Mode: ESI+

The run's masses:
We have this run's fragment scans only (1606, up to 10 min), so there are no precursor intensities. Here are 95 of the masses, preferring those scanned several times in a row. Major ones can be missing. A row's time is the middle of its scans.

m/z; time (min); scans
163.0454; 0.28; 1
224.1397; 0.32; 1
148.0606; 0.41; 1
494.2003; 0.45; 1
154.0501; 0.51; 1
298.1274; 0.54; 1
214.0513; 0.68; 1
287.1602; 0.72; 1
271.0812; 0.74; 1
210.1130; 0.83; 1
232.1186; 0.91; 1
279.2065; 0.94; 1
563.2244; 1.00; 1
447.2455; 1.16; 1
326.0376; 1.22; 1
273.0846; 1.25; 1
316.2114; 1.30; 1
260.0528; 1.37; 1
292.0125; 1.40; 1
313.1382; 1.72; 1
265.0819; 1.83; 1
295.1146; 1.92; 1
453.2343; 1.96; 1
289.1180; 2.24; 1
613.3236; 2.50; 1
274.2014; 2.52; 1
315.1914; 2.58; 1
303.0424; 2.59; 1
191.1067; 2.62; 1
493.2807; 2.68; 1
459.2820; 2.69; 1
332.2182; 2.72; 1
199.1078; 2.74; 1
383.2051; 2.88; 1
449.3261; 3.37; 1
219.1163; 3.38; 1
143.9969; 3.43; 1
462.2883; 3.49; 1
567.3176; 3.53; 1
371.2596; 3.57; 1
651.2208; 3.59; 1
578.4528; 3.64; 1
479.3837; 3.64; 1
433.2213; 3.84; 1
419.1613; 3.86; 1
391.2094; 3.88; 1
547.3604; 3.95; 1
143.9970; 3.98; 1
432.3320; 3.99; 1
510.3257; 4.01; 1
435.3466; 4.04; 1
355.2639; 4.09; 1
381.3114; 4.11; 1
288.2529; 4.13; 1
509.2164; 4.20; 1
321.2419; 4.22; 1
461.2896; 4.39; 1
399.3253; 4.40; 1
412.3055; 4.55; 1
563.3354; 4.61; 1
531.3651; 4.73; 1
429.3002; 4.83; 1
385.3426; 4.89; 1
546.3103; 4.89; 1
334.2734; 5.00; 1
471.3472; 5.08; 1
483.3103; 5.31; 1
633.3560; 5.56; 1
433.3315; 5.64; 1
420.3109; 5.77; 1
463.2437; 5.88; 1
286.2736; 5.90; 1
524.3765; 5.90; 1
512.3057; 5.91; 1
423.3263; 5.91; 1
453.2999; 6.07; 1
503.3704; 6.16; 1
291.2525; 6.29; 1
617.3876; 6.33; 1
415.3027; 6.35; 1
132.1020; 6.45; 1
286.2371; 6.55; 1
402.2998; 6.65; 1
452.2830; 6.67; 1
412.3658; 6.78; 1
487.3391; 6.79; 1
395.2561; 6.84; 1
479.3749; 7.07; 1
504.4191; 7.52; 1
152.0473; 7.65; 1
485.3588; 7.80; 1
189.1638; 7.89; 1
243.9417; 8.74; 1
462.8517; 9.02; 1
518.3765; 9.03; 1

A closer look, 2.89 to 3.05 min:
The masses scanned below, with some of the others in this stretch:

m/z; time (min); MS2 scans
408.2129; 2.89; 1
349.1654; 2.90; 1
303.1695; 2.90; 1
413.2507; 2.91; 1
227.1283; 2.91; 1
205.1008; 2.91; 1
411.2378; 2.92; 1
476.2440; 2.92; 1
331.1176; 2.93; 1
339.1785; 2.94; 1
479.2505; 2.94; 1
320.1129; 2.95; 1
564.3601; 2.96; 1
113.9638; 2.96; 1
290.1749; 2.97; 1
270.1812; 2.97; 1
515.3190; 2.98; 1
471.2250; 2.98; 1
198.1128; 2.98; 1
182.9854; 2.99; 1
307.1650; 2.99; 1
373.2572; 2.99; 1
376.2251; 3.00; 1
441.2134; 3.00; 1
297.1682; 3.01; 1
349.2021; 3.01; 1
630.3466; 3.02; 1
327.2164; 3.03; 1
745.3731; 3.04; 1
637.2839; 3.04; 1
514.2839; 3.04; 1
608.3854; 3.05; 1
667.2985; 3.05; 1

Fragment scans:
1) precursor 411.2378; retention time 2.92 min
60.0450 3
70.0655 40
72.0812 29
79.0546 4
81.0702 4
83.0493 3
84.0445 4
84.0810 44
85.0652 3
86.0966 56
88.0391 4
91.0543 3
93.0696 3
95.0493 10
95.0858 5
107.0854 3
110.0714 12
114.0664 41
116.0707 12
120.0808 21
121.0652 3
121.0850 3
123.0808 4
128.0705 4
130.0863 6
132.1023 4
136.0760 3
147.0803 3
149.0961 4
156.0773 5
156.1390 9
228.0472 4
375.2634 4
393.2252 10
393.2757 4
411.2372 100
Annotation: Small ions: 156.1390 C9H18NO+, 136.0760 C8H10NO+, 132.1023 C6H14NO2+, 123.0808 C8H11O+, 121.0652 C8H9O+, 120.0808 C8H10N+, 116.0707 C5H10NO2+, 107.0854 C8H11+, 95.0858 C7H11+, 93.0696 C7H9+, 91.0543 C7H7+, 88.0391 C3H6NO2+, 86.0966 C5H12N+, 85.0652 C5H9O+, 84.0810 C5H10N+, 84.0445 C4H6NO+, 81.0702 C6H9+, 79.0546 C6H7+, 72.0812 C4H10N+, 70.0655 C4H8N+, 60.0450 C2H6NO+.

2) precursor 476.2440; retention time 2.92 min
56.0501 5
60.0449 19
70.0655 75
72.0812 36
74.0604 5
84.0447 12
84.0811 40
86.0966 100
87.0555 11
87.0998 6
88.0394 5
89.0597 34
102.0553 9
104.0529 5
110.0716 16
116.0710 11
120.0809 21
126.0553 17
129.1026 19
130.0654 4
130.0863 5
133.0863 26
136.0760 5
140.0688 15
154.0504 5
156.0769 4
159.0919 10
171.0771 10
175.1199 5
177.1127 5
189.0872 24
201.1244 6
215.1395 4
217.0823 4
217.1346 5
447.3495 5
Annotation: Small ions: 159.0919 C10H11N2+, 154.0504 C7H8NO3+, 136.0760 C8H10NO+, 133.0863 C6H13O3+, 129.1026 C6H13N2O+, 126.0553 C6H8NO2+, 120.0809 C8H10N+, 116.0710 C5H10NO2+, 102.0553 C4H8NO2+, 89.0597 C4H9O2+, 87.0555 C3H7N2O+, 86.0966 C5H12N+, 84.0811 C5H10N+, 84.0447 C4H6NO+, 74.0604 C3H8NO+, 72.0812 C4H10N+, 70.0655 C4H8N+, 60.0449 C2H6NO+.

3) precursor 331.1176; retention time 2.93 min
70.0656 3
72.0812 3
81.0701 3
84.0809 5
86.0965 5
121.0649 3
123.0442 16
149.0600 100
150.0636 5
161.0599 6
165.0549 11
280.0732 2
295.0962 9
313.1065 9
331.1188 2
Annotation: Likely formula C18H18O6 ([M+H]+, ion C18H19O6+). Likely class: Furanoid lignans.
Peaks: 123.0442 C7H7O2+ | 149.0600 C9H9O2+ | 161.0599 C10H9O2+ | 165.0549 C9H9O3+ | 295.0962 C18H15O4+ (2 H2O lost) | 313.1065 C18H17O5+ (H2O lost) | 331.1188 C18H19O6+ precursor
Possible structures for C18H18O6 [M+H]+ (probability): 3,4-bis[(3,4-dihydroxyphenyl)methyl]oxolan-2-one, O=C1OCC(Cc2ccc(O)c(O)c2)C1Cc1ccc(O)c(O)c1 (0.13) | O=C1OCC(Cc2cc(O)cc(O)c2)C1Cc1cc(O)cc(O)c1 (in silico) (0.06) | something else (0.81)

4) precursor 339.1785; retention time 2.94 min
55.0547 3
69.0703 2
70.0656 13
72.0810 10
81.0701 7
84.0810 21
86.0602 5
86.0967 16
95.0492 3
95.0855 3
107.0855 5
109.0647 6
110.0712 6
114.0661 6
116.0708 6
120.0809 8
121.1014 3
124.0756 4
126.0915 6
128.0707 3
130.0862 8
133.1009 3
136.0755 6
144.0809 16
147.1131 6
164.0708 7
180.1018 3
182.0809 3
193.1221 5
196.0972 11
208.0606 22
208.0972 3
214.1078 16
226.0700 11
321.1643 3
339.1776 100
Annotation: Precursor loses C6H10O4 to 193.1221. Small ions: 147.1131 C6H15N2O2+, 144.0809 C10H10N+, 133.1009 C10H13+, 121.1014 C9H13+, 120.0809 C8H10N+, 116.0708 C5H10NO2+, 114.0661 C4H8N3O+, 110.0712 C5H8N3+, 107.0855 C8H11+, 95.0855 C7H11+, 86.0967 C5H12N+, 86.0602 C4H8NO+, 84.0810 C5H10N+, 81.0701 C6H9+, 72.0810 C4H10N+, 70.0656 C4H8N+, 69.0703 C5H9+, 55.0547 C4H7+. Candidate ion formulas, none certain: C14H23N6O4+ 0.46.

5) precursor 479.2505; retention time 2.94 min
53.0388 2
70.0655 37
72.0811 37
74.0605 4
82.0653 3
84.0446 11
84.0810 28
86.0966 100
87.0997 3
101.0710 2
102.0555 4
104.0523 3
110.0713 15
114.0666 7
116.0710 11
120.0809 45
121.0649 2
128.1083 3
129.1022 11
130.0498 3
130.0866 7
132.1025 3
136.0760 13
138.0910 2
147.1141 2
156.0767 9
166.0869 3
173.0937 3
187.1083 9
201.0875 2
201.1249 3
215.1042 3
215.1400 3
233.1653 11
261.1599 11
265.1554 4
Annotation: Likely formula C23H34N4O7 ([M+H]+, ion C23H35N4O7+).
Peaks: 70.0655 C4H8N+ | 72.0811 C4H10N+ | 74.0605 C3H8NO+ | 84.0446 C4H6NO+ | 84.0810 C5H10N+ | 86.0966 C5H12N+ | 102.0555 C4H8NO2+ | 110.0713 C5H8N3+ | 114.0666 C4H8N3O+ | 116.0710 C5H10NO2+ | 120.0809 C8H10N+ | 129.1022 C6H13N2O+ | 130.0866 C6H12NO2+ | 136.0760 C8H10NO+ | 156.0767 C6H10N3O2+ | 187.1083 C8H15N2O3+ | 233.1653 C14H21N2O+ | 261.1599 C15H21N2O2+

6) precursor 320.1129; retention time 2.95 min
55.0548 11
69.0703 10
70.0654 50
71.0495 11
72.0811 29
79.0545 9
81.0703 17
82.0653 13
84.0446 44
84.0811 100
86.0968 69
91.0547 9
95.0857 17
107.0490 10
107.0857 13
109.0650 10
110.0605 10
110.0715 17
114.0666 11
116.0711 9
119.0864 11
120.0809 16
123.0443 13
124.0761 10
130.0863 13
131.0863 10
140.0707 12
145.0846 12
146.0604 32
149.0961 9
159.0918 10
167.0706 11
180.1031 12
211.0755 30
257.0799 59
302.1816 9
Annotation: Best ion formula, uncertain: C16H18NO6+.
Peaks: 55.0548 C4H7+ | 69.0703 C5H9+ | 70.0654 C4H8N+ | 71.0495 C4H7O+ | 72.0811 C4H10N+ | 79.0545 C6H7+ | 81.0703 C6H9+ | 82.0653 C5H8N+ | 84.0446 C4H6NO+ | 84.0811 C5H10N+ | 86.0968 C5H12N+ | 91.0547 C7H7+ | 95.0857 C7H11+ | 107.0490 C7H7O+ | 107.0857 C8H11+ | 109.0650 C7H9O+ | 110.0605 C6H8NO+ | 116.0711 C5H10NO2+ | 119.0864 C9H11+ | 120.0809 C8H10N+ | 123.0443 C7H7O2+ | 124.0761 C7H10NO+ | 130.0863 C6H12NO2+ | 131.0863 C10H11+ | 140.0707 C7H10NO2+ | 146.0604 C9H8NO+ | 149.0961 C10H13O+ | 167.0706 C9H11O3+ | 180.1031 C10H14NO2+ | 211.0755 C14H11O2+ | 257.0799 C15H13O4+ (CH5NO2 lost)

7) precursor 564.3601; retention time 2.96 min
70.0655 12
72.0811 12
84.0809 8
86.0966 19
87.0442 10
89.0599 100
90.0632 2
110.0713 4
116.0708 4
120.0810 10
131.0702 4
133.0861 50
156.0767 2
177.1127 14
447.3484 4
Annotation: The ion is C24H54NO13+.
Peaks: 87.0442 C4H7O2+ | 89.0599 C4H9O2+ | 133.0861 C6H13O3+ | 177.1127 C8H17O4+

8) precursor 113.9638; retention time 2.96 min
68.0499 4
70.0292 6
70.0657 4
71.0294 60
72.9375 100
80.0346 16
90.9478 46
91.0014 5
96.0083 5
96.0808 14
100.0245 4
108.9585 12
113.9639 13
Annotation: Reads as iron adduct ion (FeC2H4NO+).

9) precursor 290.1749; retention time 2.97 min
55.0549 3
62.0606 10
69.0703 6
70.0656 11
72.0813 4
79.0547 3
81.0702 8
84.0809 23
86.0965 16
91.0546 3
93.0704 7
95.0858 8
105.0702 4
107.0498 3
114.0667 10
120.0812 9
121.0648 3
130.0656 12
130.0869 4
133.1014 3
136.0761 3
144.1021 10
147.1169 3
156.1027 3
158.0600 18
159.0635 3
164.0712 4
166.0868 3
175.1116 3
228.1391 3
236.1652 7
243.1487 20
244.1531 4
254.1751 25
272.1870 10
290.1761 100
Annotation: Best ion formula, uncertain: C17H24NO3+. This spectrum alone may not be enough to confirm it.
Peaks: 55.0549 C4H7+ | 62.0606 C2H8NO+ | 69.0703 C5H9+ | 70.0656 C4H8N+ | 72.0813 C4H10N+ | 79.0547 C6H7+ | 81.0702 C6H9+ | 84.0809 C5H10N+ | 86.0965 C5H12N+ | 91.0546 C7H7+ | 93.0704 C7H9+ | 95.0858 C7H11+ | 105.0702 C8H9+ | 107.0498 C7H7O+ | 120.0812 C8H10N+ | 121.0648 C8H9O+ | 130.0656 C9H8N+ | 130.0869 C6H12NO2+ | 133.1014 C10H13+ | 136.0761 C8H10NO+ | 144.1021 C7H14NO2+ | 147.1169 C11H15+ | 156.1027 C8H14NO2+ | 158.0600 C10H8NO+ | 164.0712 C9H10NO2+ | 166.0868 C9H12NO2+ | 175.1116 C12H15O+ | 228.1391 C15H18NO+ (C2H6O2 lost) | 236.1652 C14H22NO2+ (C3H2O lost) | 290.1761 C17H24NO3+ precursor

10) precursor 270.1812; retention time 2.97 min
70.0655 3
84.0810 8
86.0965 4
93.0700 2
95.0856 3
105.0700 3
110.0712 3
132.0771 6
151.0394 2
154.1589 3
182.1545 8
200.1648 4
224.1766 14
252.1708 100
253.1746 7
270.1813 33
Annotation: Likely formula C13H23N3O3 ([M+H]+, ion C13H24N3O3+).
Peaks: 84.0810 C5H10N+ | 132.0771 C4H10N3O2+ | 182.1545 C11H20NO+ (C2H4N2O2 lost) | 200.1648 C11H22NO2+ (C2H2N2O lost) | 224.1766 C12H22N3O+ (CH2O2 lost) | 252.1708 C13H22N3O2+ (H2O lost) | 270.1813 C13H24N3O3+ precursor

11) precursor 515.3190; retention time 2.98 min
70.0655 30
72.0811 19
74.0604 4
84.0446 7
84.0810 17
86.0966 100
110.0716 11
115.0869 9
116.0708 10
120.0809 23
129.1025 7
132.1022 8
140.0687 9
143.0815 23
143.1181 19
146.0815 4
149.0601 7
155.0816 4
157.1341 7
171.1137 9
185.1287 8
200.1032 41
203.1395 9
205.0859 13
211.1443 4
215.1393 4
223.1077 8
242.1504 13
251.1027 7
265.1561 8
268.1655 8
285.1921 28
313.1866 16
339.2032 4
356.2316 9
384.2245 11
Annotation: Small ions: 157.1341 C8H17N2O+, 143.1181 C7H15N2O+, 143.0815 C6H11N2O2+, 132.1022 C6H14NO2+, 129.1025 C6H13N2O+, 120.0809 C8H10N+, 116.0708 C5H10NO2+, 115.0869 C5H11N2O+, 86.0966 C5H12N+, 84.0810 C5H10N+, 84.0446 C4H6NO+, 72.0811 C4H10N+, 70.0655 C4H8N+. Candidate ion formulas, none certain: C23H43N6O7+ 0.08.

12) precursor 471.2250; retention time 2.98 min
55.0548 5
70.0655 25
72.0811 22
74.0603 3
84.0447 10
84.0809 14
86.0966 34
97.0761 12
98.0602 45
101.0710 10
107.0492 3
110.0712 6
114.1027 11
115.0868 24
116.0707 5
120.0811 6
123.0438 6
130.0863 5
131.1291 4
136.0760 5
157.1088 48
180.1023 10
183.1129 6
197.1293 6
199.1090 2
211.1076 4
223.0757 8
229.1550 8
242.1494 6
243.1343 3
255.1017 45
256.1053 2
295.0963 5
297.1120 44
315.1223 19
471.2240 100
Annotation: Small ions: 136.0760 C8H10NO+, 131.1291 C5H15N4+, 120.0811 C8H10N+, 116.0707 C5H10NO2+, 115.0868 C5H11N2O+, 110.0712 C5H8N3+, 101.0710 C4H9N2O+, 97.0761 C5H9N2+, 86.0966 C5H12N+, 84.0809 C5H10N+, 84.0447 C4H6NO+, 74.0603 C3H8NO+, 72.0811 C4H10N+, 70.0655 C4H8N+, 55.0548 C4H7+. Candidate ion formulas, none certain: C24H31N4O6+ 0.24; C21H35N4O6S+ 0.08.

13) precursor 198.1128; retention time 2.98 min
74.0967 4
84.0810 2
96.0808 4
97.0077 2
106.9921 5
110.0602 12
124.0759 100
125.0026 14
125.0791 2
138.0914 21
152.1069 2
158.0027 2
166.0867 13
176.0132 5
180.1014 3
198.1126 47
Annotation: Likely formula C10H15NO3 ([M+H]+, ion C10H16NO3+).
Peaks: 110.0602 C6H8NO+ (C4H8O2 lost) | 124.0759 C7H10NO+ (C3H6O2 lost) | 138.0914 C8H12NO+ (C2H4O2 lost) | 166.0867 C9H12NO2+ (CH4O lost) | 198.1126 C10H16NO3+ precursor

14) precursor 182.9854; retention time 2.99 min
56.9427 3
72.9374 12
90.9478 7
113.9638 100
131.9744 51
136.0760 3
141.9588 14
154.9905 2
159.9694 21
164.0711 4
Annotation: Reads as inorganic or metal-containing ion.

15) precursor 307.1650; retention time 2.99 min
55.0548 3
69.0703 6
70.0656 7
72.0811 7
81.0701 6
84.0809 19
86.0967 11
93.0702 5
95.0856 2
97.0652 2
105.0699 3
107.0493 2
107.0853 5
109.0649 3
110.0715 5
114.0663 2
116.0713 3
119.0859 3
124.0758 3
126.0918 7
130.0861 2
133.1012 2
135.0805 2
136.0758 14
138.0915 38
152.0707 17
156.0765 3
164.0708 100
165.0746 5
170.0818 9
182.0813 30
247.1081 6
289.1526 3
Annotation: Best ion formula, uncertain: C16H23N2O4+.
Peaks: 69.0703 C5H9+ | 70.0656 C4H8N+ | 72.0811 C4H10N+ | 81.0701 C6H9+ | 84.0809 C5H10N+ | 86.0967 C5H12N+ | 93.0702 C7H9+ | 107.0853 C8H11+ | 126.0918 C7H12NO+ | 136.0758 C8H10NO+ | 138.0915 C8H12NO+ | 152.0707 C8H10NO2+ | 164.0708 C9H10NO2+ | 170.0818 C8H12NO3+ | 182.0813 C9H12NO3+ | 247.1081 C13H15N2O3+ (C3H8O lost)

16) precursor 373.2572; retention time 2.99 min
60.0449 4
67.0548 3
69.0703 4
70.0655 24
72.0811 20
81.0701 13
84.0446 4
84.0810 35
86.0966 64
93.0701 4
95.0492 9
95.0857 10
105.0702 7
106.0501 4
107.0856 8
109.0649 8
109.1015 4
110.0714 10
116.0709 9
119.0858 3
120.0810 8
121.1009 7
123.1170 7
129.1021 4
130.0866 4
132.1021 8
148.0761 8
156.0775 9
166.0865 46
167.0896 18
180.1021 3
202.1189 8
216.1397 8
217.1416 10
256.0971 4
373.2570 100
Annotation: Small ions: 130.0866 C6H12NO2+, 123.1170 C9H15+, 121.1009 C9H13+, 120.0810 C8H10N+, 119.0858 C9H11+, 116.0709 C5H10NO2+, 109.1015 C8H13+, 107.0856 C8H11+, 106.0501 C3H8NO3+, 105.0702 C8H9+, 95.0857 C7H11+, 93.0701 C7H9+, 86.0966 C5H12N+, 84.0810 C5H10N+, 84.0446 C4H6NO+, 81.0701 C6H9+, 72.0811 C4H10N+, 70.0655 C4H8N+, 69.0703 C5H9+, 67.0548 C5H7+, 60.0449 C2H6NO+.

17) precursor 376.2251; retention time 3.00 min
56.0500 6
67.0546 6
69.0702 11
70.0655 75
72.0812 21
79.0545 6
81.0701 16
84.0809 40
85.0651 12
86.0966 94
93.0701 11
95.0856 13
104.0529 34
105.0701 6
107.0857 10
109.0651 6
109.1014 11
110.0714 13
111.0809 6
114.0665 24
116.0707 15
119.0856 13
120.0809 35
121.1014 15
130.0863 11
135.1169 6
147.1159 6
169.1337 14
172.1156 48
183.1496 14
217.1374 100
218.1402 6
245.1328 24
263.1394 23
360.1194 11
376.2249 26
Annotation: Likely formula C20H29N3O4 ([M+H]+, ion C20H30N3O4+).
Peaks: 56.0500 C3H6N+ | 67.0546 C5H7+ | 69.0702 C5H9+ | 70.0655 C4H8N+ | 72.0812 C4H10N+ | 79.0545 C6H7+ | 81.0701 C6H9+ | 84.0809 C5H10N+ | 85.0651 C5H9O+ | 86.0966 C5H12N+ | 93.0701 C7H9+ | 95.0856 C7H11+ | 105.0701 C8H9+ | 107.0857 C8H11+ | 109.0651 C7H9O+ | 109.1014 C8H13+ | 110.0714 C5H8N3+ | 111.0809 C7H11O+ | 114.0665 C4H8N3O+ | 116.0707 C5H10NO2+ | 119.0856 C9H11+ | 120.0809 C8H10N+ | 121.1014 C9H13+ | 130.0863 C6H12NO2+ | 135.1169 C10H15+ | 169.1337 C9H17N2O+ | 183.1496 C10H19N2O+ | 245.1328 C19H17+ | 263.1394 C14H19N2O3+ | 376.2249 C20H30N3O4+ precursor

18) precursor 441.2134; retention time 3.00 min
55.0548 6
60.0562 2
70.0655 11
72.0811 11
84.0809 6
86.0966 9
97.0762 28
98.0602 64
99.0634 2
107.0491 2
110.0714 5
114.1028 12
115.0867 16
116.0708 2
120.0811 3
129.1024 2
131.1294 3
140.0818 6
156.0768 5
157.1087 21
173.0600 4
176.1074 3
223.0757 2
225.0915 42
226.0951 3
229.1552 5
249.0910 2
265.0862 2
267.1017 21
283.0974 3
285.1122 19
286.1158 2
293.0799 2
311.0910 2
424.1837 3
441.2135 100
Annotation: Likely formula C23H28N4O5 ([M+H]+, ion C23H29N4O5+).
Peaks: 55.0548 C4H7+ | 70.0655 C4H8N+ | 72.0811 C4H10N+ | 84.0809 C5H10N+ | 86.0966 C5H12N+ | 97.0762 C5H9N2+ | 98.0602 C5H8NO+ | 110.0714 C5H8N3+ | 114.1028 C5H12N3+ | 115.0867 C5H11N2O+ | 120.0811 C8H10N+ | 131.1294 C5H15N4+ | 140.0818 C6H10N3O+ | 156.0768 C6H10N3O2+ | 157.1087 C6H13N4O+ | 173.0600 C11H9O2+ | 176.1074 C11H14NO+ | 225.0915 C15H13O2+ | 229.1552 C11H21N2O3+ | 267.1017 C17H15O3+ | 283.0974 C17H15O4+ | 285.1122 C17H17O4+ | 441.2135 C23H29N4O5+ precursor
Possible structures for C23H28N4O5 [M+H]+ (probability): N=C(N)NCCCCNC(=O)C1c2cc(CCC(=O)O)ccc2OC1c1ccc(O)cc1 (in silico) (0.13) | N=C(N)NCCCCNC(=O)C1C(c2ccc(O)cc2)C(C(=O)O)C1c1ccc(O)cc1 (in silico) (0.03) | something else (0.84)

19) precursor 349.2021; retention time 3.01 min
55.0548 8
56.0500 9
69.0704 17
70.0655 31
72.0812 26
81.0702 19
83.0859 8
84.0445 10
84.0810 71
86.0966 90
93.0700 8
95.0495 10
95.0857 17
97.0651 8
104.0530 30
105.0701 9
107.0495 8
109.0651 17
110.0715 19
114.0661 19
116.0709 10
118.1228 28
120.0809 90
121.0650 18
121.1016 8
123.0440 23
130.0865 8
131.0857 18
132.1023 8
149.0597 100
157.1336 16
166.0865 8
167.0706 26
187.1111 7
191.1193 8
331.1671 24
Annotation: Small ions: 132.1023 C6H14NO2+, 131.0857 C10H11+, 130.0865 C6H12NO2+, 121.1016 C9H13+, 121.0650 C8H9O+, 120.0809 C8H10N+, 118.1228 C6H16NO+, 116.0709 C5H10NO2+, 114.0661 C4H8N3O+, 109.0651 C7H9O+, 107.0495 C7H7O+, 105.0701 C8H9+, 97.0651 C6H9O+, 95.0857 C7H11+, 95.0495 C6H7O+, 93.0700 C7H9+, 86.0966 C5H12N+, 84.0810 C5H10N+, 84.0445 C4H6NO+, 83.0859 C6H11+, 81.0702 C6H9+, 72.0812 C4H10N+, 70.0655 C4H8N+, 69.0704 C5H9+, 56.0500 C3H6N+, 55.0548 C4H7+.

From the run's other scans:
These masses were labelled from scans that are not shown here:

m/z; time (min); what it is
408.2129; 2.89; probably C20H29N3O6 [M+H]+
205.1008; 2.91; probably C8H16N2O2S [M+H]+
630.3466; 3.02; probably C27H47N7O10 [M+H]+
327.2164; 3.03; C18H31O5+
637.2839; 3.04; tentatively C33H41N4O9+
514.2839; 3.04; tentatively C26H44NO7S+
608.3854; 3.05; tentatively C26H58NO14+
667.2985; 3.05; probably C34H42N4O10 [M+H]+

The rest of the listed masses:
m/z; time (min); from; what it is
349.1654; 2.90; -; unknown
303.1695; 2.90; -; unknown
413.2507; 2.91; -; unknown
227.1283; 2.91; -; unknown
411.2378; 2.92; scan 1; unknown
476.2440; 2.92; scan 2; unknown
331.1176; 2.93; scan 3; probably C18H18O6 [M+H]+
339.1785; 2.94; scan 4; unknown
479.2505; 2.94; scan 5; probably C23H34N4O7 [M+H]+
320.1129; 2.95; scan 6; tentatively C16H18NO6+
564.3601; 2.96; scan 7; C24H54NO13+
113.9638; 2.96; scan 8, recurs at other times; probably an iron adduct ion (perhaps background, or a peak's tail)
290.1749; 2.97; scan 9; tentatively C17H24NO3+
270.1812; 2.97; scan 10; probably C13H23N3O3 [M+H]+
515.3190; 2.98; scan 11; unknown
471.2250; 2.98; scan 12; unknown
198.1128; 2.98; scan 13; probably C10H15NO3 [M+H]+
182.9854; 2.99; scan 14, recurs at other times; probably an inorganic or metal-containing ion (perhaps background, or a peak's tail)
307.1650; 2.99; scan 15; tentatively C16H23N2O4+
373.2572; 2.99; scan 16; unknown
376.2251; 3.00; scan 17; probably C20H29N3O4 [M+H]+
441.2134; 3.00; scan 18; probably C23H28N4O5 [M+H]+
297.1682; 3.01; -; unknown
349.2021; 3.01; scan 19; unknown
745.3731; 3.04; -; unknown